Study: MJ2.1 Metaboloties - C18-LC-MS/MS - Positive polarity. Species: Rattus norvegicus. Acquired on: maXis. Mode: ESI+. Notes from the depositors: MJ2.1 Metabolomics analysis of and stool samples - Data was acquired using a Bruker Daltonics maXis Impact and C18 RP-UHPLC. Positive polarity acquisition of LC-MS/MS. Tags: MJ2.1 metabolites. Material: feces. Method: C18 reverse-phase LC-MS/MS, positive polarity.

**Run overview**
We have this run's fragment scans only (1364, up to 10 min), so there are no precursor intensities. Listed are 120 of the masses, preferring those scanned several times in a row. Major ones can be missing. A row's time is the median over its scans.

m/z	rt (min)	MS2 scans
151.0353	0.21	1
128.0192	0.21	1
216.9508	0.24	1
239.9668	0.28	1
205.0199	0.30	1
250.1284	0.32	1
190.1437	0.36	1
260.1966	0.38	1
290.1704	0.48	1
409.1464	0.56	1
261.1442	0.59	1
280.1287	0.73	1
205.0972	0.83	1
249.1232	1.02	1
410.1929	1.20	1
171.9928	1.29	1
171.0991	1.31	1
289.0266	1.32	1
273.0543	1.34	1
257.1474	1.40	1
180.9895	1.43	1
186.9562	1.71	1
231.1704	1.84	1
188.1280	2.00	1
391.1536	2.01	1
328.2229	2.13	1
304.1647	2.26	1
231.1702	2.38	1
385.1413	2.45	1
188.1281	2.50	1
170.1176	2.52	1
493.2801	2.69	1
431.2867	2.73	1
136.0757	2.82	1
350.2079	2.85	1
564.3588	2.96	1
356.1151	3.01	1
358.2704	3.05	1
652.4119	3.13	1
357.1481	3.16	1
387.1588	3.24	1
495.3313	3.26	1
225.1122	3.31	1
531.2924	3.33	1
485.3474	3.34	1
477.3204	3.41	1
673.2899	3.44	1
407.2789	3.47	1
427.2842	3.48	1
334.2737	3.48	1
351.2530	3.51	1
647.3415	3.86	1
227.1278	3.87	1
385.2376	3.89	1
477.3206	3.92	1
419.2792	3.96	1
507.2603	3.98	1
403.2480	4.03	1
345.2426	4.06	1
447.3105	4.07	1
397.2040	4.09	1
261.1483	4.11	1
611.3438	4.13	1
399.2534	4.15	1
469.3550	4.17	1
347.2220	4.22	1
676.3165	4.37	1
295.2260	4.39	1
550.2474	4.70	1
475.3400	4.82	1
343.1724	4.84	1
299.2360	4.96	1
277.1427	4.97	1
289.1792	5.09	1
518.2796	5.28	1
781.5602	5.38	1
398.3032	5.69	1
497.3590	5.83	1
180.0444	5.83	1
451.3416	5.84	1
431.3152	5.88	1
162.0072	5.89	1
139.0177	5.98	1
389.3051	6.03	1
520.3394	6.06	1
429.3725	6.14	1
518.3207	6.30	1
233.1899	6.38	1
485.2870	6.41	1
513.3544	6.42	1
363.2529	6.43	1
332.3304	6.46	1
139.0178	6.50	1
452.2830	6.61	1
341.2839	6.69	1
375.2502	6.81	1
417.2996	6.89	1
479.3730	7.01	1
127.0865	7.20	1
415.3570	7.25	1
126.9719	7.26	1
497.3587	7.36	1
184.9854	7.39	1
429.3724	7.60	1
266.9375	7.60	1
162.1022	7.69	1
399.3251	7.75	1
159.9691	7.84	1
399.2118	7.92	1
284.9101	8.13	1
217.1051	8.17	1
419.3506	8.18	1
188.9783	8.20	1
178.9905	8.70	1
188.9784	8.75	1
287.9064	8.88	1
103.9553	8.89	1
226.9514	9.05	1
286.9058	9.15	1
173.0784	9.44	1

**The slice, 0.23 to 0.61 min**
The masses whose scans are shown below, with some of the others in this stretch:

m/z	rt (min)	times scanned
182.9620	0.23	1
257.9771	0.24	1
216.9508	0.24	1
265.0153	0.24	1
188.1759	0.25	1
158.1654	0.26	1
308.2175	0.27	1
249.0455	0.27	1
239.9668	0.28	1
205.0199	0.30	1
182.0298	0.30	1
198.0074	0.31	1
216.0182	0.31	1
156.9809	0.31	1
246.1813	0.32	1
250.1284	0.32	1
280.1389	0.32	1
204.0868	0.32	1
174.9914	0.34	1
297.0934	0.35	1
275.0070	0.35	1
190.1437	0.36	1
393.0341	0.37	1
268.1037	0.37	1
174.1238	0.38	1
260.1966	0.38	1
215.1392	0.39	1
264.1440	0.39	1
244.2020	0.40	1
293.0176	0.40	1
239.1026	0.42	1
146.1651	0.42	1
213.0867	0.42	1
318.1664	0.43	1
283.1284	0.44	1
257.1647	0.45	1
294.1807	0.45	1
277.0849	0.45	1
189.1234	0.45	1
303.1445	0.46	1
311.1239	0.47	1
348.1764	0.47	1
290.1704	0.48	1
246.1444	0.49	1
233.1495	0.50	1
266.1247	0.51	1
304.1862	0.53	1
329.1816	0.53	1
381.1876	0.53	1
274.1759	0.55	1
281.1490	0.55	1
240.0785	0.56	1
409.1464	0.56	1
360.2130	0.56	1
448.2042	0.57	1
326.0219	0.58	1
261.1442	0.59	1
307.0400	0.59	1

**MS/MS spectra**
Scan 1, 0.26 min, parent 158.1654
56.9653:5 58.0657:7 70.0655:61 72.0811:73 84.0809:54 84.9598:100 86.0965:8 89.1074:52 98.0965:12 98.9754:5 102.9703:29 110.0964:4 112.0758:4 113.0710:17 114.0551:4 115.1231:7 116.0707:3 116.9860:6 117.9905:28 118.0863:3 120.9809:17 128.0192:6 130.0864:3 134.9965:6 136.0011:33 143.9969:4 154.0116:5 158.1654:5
Likely formula C8H19N3 ([M+H]+, ion C8H20N3+). (p = 0.79). Class: Organonitrogen compounds.
Assigned peaks:
  58.0657 C3H8N+ loss of C5H12N2
  70.0655 C4H8N+ loss of C4H12N2
  72.0811 C4H10N+ loss of C4H10N2
  84.0809 C5H10N+ loss of C3H10N2
  86.0965 C5H12N+ loss of C3H8N2
  89.1074 C4H13N2+ loss of C4H7N
  98.0965 C6H12N+ loss of C2H8N2
  115.1231 C6H15N2+ loss of C2H5N
  158.1654 C8H20N3+ (precursor)
Possible structures for C8H19N3 [M+H]+ (probability):
  NCC=CCNCCCCN (in silico) (0.12)
  N'-[3-(aziridin-1-yl)propyl]propane-1,3-diamine, NCCCNCCCN1CC1 (0.04)
  something else (0.84)

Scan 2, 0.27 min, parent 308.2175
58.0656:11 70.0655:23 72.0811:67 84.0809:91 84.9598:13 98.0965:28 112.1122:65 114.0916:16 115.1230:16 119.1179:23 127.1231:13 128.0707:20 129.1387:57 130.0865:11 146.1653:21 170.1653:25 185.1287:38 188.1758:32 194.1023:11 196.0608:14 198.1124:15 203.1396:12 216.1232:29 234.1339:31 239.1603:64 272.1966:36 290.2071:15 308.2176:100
Likely formula C13H29N3O5 ([M+H]+, ion C13H30N3O5+). (p = 0.91). Class: Organooxygen compounds.
Assigned peaks:
  58.0656 C3H8N+
  70.0655 C4H8N+
  72.0811 C4H10N+
  84.0809 C5H10N+
  98.0965 C6H12N+
  112.1122 C7H14N+ loss of C6H16N2O5
  114.0916 C6H12NO+ loss of C7H18N2O4
  115.1230 C6H15N2+ loss of C7H15NO5
  119.1179 C5H15N2O+ loss of C8H15NO4
  127.1231 C7H15N2+ loss of C6H15NO5
  128.0707 C6H10NO2+
  129.1387 C7H17N2+ loss of C6H13NO5
  130.0865 C6H12NO2+ loss of C7H18N2O3
  146.1653 C7H20N3+ loss of C6H10O5
  170.1653 C9H20N3+ loss of C4H10O5
  188.1758 C9H22N3O+ loss of C4H8O4
  194.1023 C7H16NO5+ loss of C6H14N2
  198.1124 C10H16NO3+
  203.1396 C9H19N2O3+ loss of C4H11NO2
  216.1232 C10H18NO4+
  234.1339 C10H20NO5+ loss of C3H10N2
  239.1603 C9H23N2O5+ loss of C4H7N
  272.1966 C13H26N3O3+ loss of 2 H2O
  290.2071 C13H28N3O4+ loss of H2O
  308.2176 C13H30N3O5+ (precursor)

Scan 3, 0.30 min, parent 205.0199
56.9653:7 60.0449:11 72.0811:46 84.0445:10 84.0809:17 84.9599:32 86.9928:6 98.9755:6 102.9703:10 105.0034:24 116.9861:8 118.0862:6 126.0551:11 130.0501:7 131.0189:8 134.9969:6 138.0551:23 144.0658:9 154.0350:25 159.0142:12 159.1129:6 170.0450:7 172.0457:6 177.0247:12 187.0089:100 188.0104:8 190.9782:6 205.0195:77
Neutral losses: H2O to 187.0089, CO to 177.0247, CH2O2 to 159.0142.

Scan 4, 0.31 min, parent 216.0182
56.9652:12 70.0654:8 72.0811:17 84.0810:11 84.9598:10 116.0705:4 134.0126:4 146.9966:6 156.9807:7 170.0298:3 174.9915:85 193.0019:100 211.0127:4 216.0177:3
Likely metal adduct ion. (p = 0.66)

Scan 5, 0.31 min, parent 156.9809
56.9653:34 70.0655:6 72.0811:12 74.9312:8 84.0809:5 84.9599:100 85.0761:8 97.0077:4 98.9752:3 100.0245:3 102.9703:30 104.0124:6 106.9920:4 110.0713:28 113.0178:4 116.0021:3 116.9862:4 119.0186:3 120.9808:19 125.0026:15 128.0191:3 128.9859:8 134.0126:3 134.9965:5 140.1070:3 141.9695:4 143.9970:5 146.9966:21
No annotation.

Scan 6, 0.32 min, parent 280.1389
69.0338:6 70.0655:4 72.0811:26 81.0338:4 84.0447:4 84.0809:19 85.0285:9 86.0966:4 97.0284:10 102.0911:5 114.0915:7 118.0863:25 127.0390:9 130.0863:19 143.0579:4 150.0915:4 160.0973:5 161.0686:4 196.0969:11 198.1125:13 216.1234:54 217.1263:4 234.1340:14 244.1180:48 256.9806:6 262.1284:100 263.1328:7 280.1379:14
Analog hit: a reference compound | CC(C)(C)C(N)C(=O)OCC(=O)C(O)C(O)C(O)CO | [M+H]+ | delta -14.0157 | -CH2. 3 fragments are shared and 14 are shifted. Ion C11H22NO7+, neutral C11H21NO7. The scaffold is a hypothesis.
Assigned peaks:
  70.0655 C4H8N+
  72.0811 C4H10N+
  84.0809 C5H10N+ loss of C6H12O7
  85.0285 C4H5O2+ loss of C7H17NO5
  86.0966 C5H12N+ loss of C6H10O7
  97.0284 C5H5O2+
  102.0911 C5H12NO+ loss of C6H10O6
  114.0915 C6H12NO+ loss of C5H10O6
  118.0863 C5H12NO2+ loss of C6H10O5
  130.0863 C6H12NO2+ loss of C5H10O5
  150.0915 C9H12NO+
  196.0969 C10H14NO3+
  198.1125 C10H16NO3+
  216.1234 C10H18NO4+ loss of CH2O2 + H2O
  234.1340 C10H20NO5+ loss of CH2O2
  244.1180 C11H18NO5+ loss of 2 H2O
  262.1284 C11H20NO6+ loss of H2O
  280.1379 C11H22NO7+ (precursor)

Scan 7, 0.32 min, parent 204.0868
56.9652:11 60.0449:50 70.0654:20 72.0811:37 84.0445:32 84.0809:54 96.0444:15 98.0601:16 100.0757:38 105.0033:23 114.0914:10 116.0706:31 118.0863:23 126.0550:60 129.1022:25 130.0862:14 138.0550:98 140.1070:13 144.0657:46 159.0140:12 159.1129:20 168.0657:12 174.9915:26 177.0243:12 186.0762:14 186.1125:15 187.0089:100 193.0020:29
Composition C8H14NO5+; not identified further. (p = 0.99).
Assigned peaks:
  60.0449 C2H6NO+ loss of C6H8O4
  70.0654 C4H8N+ loss of C4H6O5
  72.0811 C4H10N+ loss of C4H4O5
  84.0445 C4H6NO+ loss of C4H8O4
  84.0809 C5H10N+ loss of C3H4O5
  96.0444 C5H6NO+ loss of C3H8O4
  98.0601 C5H8NO+ loss of C3H6O4
  100.0757 C5H10NO+ loss of C3H4O4
  114.0914 C6H12NO+ loss of C2H2O4
  116.0706 C5H10NO2+ loss of C3H4O3
  118.0863 C5H12NO2+ loss of C3H2O3
  126.0550 C6H8NO2+ loss of C2H6O3
  130.0862 C6H12NO2+ loss of C2H2O3
  138.0550 C7H8NO2+
  144.0657 C6H10NO3+ loss of C2H4O2
  168.0657 C8H10NO3+ loss of 2 H2O
  186.0762 C8H12NO4+ loss of H2O
Possible structures (probability):
  N-acetylglucosamine, CC(=O)NC1C(O)OC(CO)C(O)C1O as [M+H-H2O]+ (0.26)
  N-Acetyl-D-Mannosamine, CC(=O)NC(C=O)C(O)C(O)C(O)CO as [M+H-H2O]+ (0.07)
  2-Acetamidoglucal, CC(=O)NC1=COC(CO)C(O)C1O as [M+H]+ (0.03)
  something else (0.64)

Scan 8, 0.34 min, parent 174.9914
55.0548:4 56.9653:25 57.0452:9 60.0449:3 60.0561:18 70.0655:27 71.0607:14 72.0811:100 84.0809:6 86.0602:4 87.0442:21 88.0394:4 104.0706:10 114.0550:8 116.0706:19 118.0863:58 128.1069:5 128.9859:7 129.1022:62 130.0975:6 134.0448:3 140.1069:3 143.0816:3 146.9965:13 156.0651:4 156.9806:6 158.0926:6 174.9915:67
Neutral losses: CO to 146.9965.

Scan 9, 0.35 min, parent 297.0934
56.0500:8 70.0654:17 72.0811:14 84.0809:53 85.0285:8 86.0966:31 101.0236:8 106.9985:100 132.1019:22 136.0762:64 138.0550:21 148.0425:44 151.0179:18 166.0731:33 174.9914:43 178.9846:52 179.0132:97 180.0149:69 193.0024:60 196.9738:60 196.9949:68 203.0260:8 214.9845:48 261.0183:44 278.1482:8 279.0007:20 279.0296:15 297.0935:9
Low-mass fragments fit 101.0236 C4H5O3+, 86.0966 C5H12N+, 85.0285 C4H5O2+, 84.0809 C5H10N+, 72.0811 C4H10N+, 70.0654 C4H8N+, 56.0500 C3H6N+. Commonly read as 86.0966 (leucine or isoleucine immonium), 84.0809 (lysine or pipecolate immonium), 70.0654 (proline immonium), though other structures fit.

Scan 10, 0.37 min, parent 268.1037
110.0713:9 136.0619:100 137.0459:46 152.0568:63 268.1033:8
Likely formula C10H13N5O4 ([M+H]+, ion C10H14N5O4+). (p = 0.99). Class: Purine nucleosides.
Assigned peaks:
  110.0713 C5H8N3+ loss of C5H6N2O4
  136.0619 C5H6N5+ loss of C5H8O4
  137.0459 C5H5N4O+ loss of C5H9NO3
  152.0568 C5H6N5O+ loss of C5H8O3
  268.1033 C10H14N5O4+ (precursor)
Possible structures for C10H13N5O4 [M+H]+ (probability):
  2'-Deoxyguanosine, N=c1nc(O)c2ncn(C3CC(O)C(CO)O3)c2[nH]1 (0.14)
  something else (0.86)

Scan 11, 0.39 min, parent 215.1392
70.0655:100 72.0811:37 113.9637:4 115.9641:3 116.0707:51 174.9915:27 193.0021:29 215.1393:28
Likely formula C10H18N2O3 ([M+H]+, ion C10H19N2O3+). (p = 0.96). Class: Carboxylic acids and derivatives.
Assigned peaks:
  70.0655 C4H8N+ loss of C6H11NO3
  72.0811 C4H10N+ loss of C6H9NO3
  116.0707 C5H10NO2+ loss of C5H9NO
  215.1393 C10H19N2O3+ (precursor)

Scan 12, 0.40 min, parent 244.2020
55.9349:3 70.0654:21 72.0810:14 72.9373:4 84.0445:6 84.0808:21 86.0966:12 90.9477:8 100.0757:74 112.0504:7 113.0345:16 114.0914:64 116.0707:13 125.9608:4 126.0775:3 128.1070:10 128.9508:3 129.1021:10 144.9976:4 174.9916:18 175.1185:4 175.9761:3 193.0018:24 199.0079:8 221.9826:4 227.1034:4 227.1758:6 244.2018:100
Composition C12H26N3O2+; not identified further. (p = 0.95).
Assigned peaks:
  70.0654 C4H8N+ loss of C8H18N2O2
  72.0810 C4H10N+ loss of C8H16N2O2
  84.0445 C4H6NO+ loss of C8H20N2O
  84.0808 C5H10N+ loss of C7H16N2O2
  86.0966 C5H12N+ loss of C7H14N2O2
  100.0757 C5H10NO+ loss of C7H16N2O
  112.0504 C4H6N3O+
  113.0345 C4H5N2O2+
  114.0914 C6H12NO+ loss of C6H14N2O
  116.0707 C5H10NO2+ loss of C7H16N2
  128.1070 C7H14NO+ loss of C5H12N2O
  129.1021 C6H13N2O+ loss of C6H13NO
  227.1758 C12H23N2O2+ loss of NH3
  244.2018 C12H26N3O2+ (precursor)

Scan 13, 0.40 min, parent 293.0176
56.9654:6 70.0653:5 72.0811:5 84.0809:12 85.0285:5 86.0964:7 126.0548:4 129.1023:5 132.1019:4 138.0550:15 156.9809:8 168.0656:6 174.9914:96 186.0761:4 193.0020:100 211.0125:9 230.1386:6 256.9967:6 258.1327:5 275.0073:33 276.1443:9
Likely metal adduct ion. (p = 0.62)

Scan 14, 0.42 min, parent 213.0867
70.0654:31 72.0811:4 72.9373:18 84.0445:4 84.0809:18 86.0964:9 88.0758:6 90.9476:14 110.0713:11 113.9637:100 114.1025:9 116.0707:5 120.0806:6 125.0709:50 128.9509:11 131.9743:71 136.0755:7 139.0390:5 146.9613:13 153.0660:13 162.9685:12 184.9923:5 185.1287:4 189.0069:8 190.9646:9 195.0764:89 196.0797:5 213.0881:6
Composition C9H13N2O4+; not identified further. Some main peaks are unassigned, so the spectrum may be mixed.

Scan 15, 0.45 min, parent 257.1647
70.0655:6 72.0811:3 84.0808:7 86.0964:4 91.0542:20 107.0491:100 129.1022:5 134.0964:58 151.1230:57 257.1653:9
Likely formula C16H20N2O ([M+H]+, ion C16H21N2O+). (p = 1.00).
Assigned peaks:
  70.0655 C4H8N+ loss of C12H13NO
  84.0808 C5H10N+ loss of C11H11NO
  86.0964 C5H12N+ loss of C11H9NO
  91.0542 C7H7+ loss of C9H14N2O
  107.0491 C7H7O+ loss of C9H14N2
  129.1022 C6H13N2O+ loss of C10H8
  134.0964 C9H12N+ loss of C7H9NO
  151.1230 C9H15N2+ loss of C7H6O
  257.1653 C16H21N2O+ (precursor)
Possible structures for C16H20N2O [M+H]+ (probability):
  4-[[2-(benzylamino)ethylamino]methyl]phenol, Oc1ccc(CNCCNCc2ccccc2)cc1 (0.24)
  2-[[2-(benzylamino)ethylamino]methyl]phenol, Oc1ccccc1CNCCNCc1ccccc1 (0.04)
  something else (0.72)

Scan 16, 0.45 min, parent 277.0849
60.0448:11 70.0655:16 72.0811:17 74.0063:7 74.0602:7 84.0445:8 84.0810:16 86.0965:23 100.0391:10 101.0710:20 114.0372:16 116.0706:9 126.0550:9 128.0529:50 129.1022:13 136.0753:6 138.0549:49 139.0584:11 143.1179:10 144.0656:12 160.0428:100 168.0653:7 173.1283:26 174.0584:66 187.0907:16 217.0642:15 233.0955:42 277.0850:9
Composition C10H17N2O5S+; not identified further. (p = 0.99). Class: Carboxylic acids and derivatives.
Assigned peaks:
  60.0448 C2H6NO+
  70.0655 C4H8N+
  72.0811 C4H10N+
  74.0063 C2H4NS+
  74.0602 C3H8NO+
  84.0445 C4H6NO+ loss of C6H11NO4S
  84.0810 C5H10N+ loss of C5H7NO5S
  86.0965 C5H12N+ loss of C5H5NO5S
  100.0391 C4H6NO2+ loss of C6H11NO3S
  101.0710 C4H9N2O+ loss of C6H8O4S
  114.0372 C5H8NS+ loss of C5H9NO5
  116.0706 C5H10NO2+ loss of C5H7NO3S
  126.0550 C6H8NO2+ loss of C4H9NO3S
  128.0529 C6H10NS+ loss of C4H7NO5
  129.1022 C6H13N2O+ loss of C4H4O4S
  136.0753 C8H10NO+ loss of C2H7NO4S
  138.0549 C7H8NO2+ loss of C3H9NO3S
  143.1179 C7H15N2O+ loss of C3H2O4S
  144.0656 C6H10NO3+ loss of C4H7NO2S
  160.0428 C6H10NO2S+ loss of C4H7NO3
  168.0653 C8H10NO3+ loss of C2H7NO2S
  173.1283 C8H17N2O2+ loss of C2O3S
  174.0584 C7H12NO2S+ loss of C3H5NO3
  187.0907 C8H15N2OS+ loss of C2H2O4
  217.0642 C8H13N2O3S+ loss of C2H4O2
  233.0955 C9H17N2O3S+ loss of CO2
  277.0850 C10H17N2O5S+ (precursor)

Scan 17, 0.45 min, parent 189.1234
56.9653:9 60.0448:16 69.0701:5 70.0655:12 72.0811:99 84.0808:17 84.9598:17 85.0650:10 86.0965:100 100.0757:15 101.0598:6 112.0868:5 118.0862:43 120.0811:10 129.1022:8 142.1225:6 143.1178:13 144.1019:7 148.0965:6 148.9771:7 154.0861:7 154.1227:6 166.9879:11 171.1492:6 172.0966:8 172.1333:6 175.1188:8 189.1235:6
Likely formula C8H16N2O3 ([M+H]+, ion C8H17N2O3+). (p = 0.81).
Assigned peaks:
  60.0448 C2H6NO+ loss of C6H11NO2
  69.0701 C5H9+ loss of C3H8N2O3
  70.0655 C4H8N+ loss of C4H9NO3
  72.0811 C4H10N+ loss of C4H7NO3
  84.0808 C5H10N+ loss of C3H7NO3
  85.0650 C5H9O+ loss of C3H8N2O2
  86.0965 C5H12N+ loss of C3H5NO3
  100.0757 C5H10NO+ loss of C3H7NO2
  101.0598 C5H9O2+ loss of C3H8N2O
  118.0862 C5H12NO2+ loss of C3H5NO
  129.1022 C6H13N2O+ loss of C2H4O2
  143.1178 C7H15N2O+ loss of CH2O2
  144.1019 C7H14NO2+ loss of CH3NO
  148.0965 C6H14NO3+ loss of C2H3N
  154.0861 C8H12NO2+ loss of H2O + NH3
  172.0966 C8H14NO3+ loss of NH3
  189.1235 C8H17N2O3+ (precursor)
Possible structures for C8H16N2O3 [M+H]+ (probability):
  N-alpha-acetyllysine, CC(=O)NC(CCCCN)C(=O)O (0.06)
  2-(5-aminopentanoylamino)propanoic acid, CC(NC(=O)CCCCN)C(=O)O (0.06)
  Ala-Val, CC(N)C(=O)NC(C(=O)O)C(C)C (0.05)
  2-(3-aminopropanoylamino)-3-methylbutanoic acid, CC(C)C(NC(=O)CCN)C(=O)O (0.03)
  something else (0.80)

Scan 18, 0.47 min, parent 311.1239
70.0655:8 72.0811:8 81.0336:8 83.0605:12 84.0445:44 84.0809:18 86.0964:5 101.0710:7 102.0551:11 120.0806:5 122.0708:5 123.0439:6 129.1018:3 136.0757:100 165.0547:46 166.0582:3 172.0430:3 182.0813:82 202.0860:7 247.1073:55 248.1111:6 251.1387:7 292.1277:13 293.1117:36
Neutral formula C14H18N2O6 ([M+H]+); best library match alpha-Glutamyl-Tyrosine, SMILES NC(CCC(=O)O)C(=O)NC(Cc1ccc(O)cc1)C(=O)O. Regioisomers cannot be ruled out by MS2. Compound class: Organic acids and derivatives > Carboxylic acids and derivatives.
Assigned peaks:
  83.0605 C4H7N2+
  84.0445 C4H6NO+
  84.0809 C5H10N+
  86.0964 C5H12N+
  101.0710 C4H9N2O+
  102.0551 C4H8NO2+ (piece *C(N)CCC(=O)O)
  120.0806 C8H10N+ phenylalanine immonium
  123.0439 C7H7O2+ loss of C7H12N2O4
  129.1018 C6H13N2O+ loss of C8H6O5
  136.0757 C8H10NO+ tyrosine immonium
  165.0547 C9H9O3+ (piece *C(Cc1ccc(O)cc1)C(=O)O)
  182.0813 C9H12NO3+ (piece *NC(Cc1ccc(O)cc1)C(=O)O)
  202.0860 C12H12NO2+ loss of C2H7NO4
  247.1073 C13H15N2O3+ loss of CH2O2 + H2O

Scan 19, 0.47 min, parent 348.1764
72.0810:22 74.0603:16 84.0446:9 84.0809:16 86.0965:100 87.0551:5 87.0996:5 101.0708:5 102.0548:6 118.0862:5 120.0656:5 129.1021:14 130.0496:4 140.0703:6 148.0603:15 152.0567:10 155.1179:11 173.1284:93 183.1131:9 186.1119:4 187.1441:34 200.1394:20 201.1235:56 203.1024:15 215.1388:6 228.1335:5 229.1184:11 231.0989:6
Likely formula C14H25N3O7 ([M+H]+, ion C14H26N3O7+). (p = 0.96).
Assigned peaks:
  72.0810 C4H10N+
  74.0603 C3H8NO+
  84.0446 C4H6NO+
  84.0809 C5H10N+
  86.0965 C5H12N+
  87.0551 C3H7N2O+
  101.0708 C4H9N2O+
  102.0548 C4H8NO2+
  118.0862 C5H12NO2+
  120.0656 C4H10NO3+
  129.1021 C6H13N2O+
  130.0496 C5H8NO3+
  140.0703 C7H10NO2+
  148.0603 C5H10NO4+
  155.1179 C8H15N2O+ loss of C6H11NO6
  173.1284 C8H17N2O2+ loss of C6H9NO5
  183.1131 C9H15N2O2+ loss of C5H11NO5
  186.1119 C9H16NO3+ loss of C5H10N2O4
  187.1441 C9H19N2O2+ loss of C5H7NO5
  200.1394 C9H18N3O2+ loss of C5H8O5
  201.1235 C9H17N2O3+ loss of C5H9NO4
  203.1024 C8H15N2O4+ loss of C6H11NO3
  215.1388 C10H19N2O3+ loss of C4H7NO4
  228.1335 C10H18N3O3+ loss of C4H8O4
  229.1184 C10H17N2O4+ loss of C4H9NO3
Possible structures for C14H25N3O7 [M+H]+ (probability):
  Leu-Ser-Glu, CC(C)CC(N)C(=O)NC(CO)C(=O)NC(CCC(=O)O)C(=O)O (0.17)
  something else (0.83)

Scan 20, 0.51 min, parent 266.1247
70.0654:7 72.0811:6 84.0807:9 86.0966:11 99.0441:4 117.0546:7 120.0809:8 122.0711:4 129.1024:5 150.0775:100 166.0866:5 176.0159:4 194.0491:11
Likely formula C11H15N5O3 ([M+H]+, ion C11H16N5O3+). (p = 0.93).
Assigned peaks:
  70.0654 C4H8N+ loss of C7H8N4O3
  72.0811 C4H10N+ loss of C7H6N4O3
  84.0807 C5H10N+ loss of C6H6N4O3
  86.0966 C5H12N+ loss of C6H4N4O3
  117.0546 C5H9O3+ loss of C6H7N5
  120.0809 C8H10N+ loss of C3H6N4O3
  122.0711 C6H8N3+ loss of C5H8N2O3
  129.1024 C6H13N2O+ loss of C5H3N3O2
  150.0775 C6H8N5+ loss of C5H8O3
  166.0866 C9H12NO2+ loss of C2H4N4O
Possible structures for C11H15N5O3 [M+H]+ (probability):
  N6-Methyl-deoxyadenosine, CNc1ncnc2c1ncn2C1CC(O)C(CO)O1 (0.22)
  something else (0.78)

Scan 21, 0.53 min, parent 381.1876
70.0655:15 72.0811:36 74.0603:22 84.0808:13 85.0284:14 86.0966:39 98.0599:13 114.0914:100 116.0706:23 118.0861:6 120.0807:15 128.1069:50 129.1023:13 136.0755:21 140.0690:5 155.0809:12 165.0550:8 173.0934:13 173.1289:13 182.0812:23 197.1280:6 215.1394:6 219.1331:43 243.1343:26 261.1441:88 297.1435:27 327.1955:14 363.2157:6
Likely formula C15H28N2O9 ([M+H]+, ion C15H29N2O9+). (p = 0.93).
Assigned peaks:
  70.0655 C4H8N+
  72.0811 C4H10N+
  74.0603 C3H8NO+
  84.0808 C5H10N+
  85.0284 C4H5O2+
  86.0966 C5H12N+
  98.0599 C5H8NO+
  114.0914 C6H12NO+
  116.0706 C5H10NO2+
  118.0861 C5H12NO2+
  120.0807 C8H10N+
  128.1069 C7H14NO+
  129.1023 C6H13N2O+
  136.0755 C8H10NO+
  155.0809 C7H11N2O2+
  165.0550 C9H9O3+
  173.1289 C8H17N2O2+
  182.0812 C9H12NO3+
  197.1280 C10H17N2O2+ loss of C5H12O7
  215.1394 C10H19N2O3+ loss of C5H10O6
  219.1331 C9H19N2O4+ loss of C6H10O5
  243.1343 C11H19N2O4+ loss of C4H10O5
  261.1441 C11H21N2O5+ loss of C4H8O4
  297.1435 C14H21N2O5+

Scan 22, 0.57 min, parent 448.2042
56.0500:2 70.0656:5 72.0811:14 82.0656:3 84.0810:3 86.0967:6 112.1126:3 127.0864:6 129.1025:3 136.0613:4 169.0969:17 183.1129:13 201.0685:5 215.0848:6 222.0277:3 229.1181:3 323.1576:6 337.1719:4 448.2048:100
Low-mass fragments fit 129.1025 C6H13N2O+, 112.1126 C7H14N+, 86.0967 C5H12N+, 84.0810 C5H10N+, 82.0656 C5H8N+, 72.0811 C4H10N+, 70.0656 C4H8N+, 56.0500 C3H6N+. Commonly read as 86.0967 (leucine or isoleucine immonium), 84.0810 (lysine or pipecolate immonium), 70.0656 (proline immonium), though other structures fit.

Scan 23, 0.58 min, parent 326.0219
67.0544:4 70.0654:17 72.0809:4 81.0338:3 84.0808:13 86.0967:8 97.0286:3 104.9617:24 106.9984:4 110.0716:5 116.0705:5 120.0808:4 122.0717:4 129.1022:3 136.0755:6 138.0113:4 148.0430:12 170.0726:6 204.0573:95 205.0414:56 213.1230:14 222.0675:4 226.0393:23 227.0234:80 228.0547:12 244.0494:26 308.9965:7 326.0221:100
Low-mass fragments fit 116.0705 C5H10NO2+, 86.0967 C5H12N+, 84.0808 C5H10N+, 70.0654 C4H8N+. Commonly read as 70.0654 (proline immonium), though other structures fit.

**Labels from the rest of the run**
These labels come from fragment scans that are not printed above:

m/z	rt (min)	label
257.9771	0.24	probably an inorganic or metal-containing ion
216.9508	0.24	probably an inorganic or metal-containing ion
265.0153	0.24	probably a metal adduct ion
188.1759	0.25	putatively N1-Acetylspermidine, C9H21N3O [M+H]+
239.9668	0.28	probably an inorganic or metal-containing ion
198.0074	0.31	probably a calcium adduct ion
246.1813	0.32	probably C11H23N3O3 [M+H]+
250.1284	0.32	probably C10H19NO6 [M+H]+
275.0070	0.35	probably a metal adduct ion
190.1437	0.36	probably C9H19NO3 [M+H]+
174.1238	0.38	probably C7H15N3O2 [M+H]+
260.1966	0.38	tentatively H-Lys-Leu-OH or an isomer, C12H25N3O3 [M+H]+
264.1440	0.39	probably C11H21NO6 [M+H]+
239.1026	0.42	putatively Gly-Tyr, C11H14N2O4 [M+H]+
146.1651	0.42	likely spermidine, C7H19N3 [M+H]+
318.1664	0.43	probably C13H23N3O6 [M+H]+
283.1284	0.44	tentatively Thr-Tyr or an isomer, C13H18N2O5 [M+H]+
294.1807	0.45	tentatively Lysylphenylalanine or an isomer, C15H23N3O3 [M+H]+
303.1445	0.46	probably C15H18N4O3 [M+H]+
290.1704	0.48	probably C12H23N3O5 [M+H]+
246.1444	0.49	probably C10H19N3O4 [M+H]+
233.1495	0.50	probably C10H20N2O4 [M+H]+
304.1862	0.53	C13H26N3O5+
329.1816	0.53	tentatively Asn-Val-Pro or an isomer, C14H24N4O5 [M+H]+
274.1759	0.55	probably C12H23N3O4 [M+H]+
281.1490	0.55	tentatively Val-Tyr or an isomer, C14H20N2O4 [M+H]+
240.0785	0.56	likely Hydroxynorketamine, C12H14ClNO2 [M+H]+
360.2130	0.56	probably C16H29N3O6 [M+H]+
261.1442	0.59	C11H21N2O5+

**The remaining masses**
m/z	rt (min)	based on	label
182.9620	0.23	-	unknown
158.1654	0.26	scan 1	probably C8H19N3 [M+H]+
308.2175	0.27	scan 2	probably C13H29N3O5 [M+H]+
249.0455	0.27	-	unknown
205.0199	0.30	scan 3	unknown
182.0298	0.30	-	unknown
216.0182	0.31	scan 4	probably a metal adduct ion
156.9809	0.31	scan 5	unknown
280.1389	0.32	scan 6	probably C11H21NO7 [M+H]+
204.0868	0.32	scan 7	C8H14NO5+
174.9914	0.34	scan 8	unknown
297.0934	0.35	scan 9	unknown
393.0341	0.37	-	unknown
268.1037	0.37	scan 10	probably C10H13N5O4 [M+H]+
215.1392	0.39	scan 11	probably C10H18N2O3 [M+H]+
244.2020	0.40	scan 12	C12H26N3O2+
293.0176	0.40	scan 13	probably a metal adduct ion
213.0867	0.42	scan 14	probably C9H13N2O4+ (the spectrum may be mixed)
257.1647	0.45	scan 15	probably C16H20N2O [M+H]+
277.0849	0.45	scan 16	C10H17N2O5S+
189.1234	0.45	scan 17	probably C8H16N2O3 [M+H]+
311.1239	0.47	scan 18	putatively alpha-Glutamyl-Tyrosine, C14H18N2O6 [M+H]+
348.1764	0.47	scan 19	probably C14H25N3O7 [M+H]+
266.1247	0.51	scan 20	probably C11H15N5O3 [M+H]+
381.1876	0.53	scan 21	probably C15H28N2O9 [M+H]+
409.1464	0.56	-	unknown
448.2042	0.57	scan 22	unknown
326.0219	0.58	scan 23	unknown
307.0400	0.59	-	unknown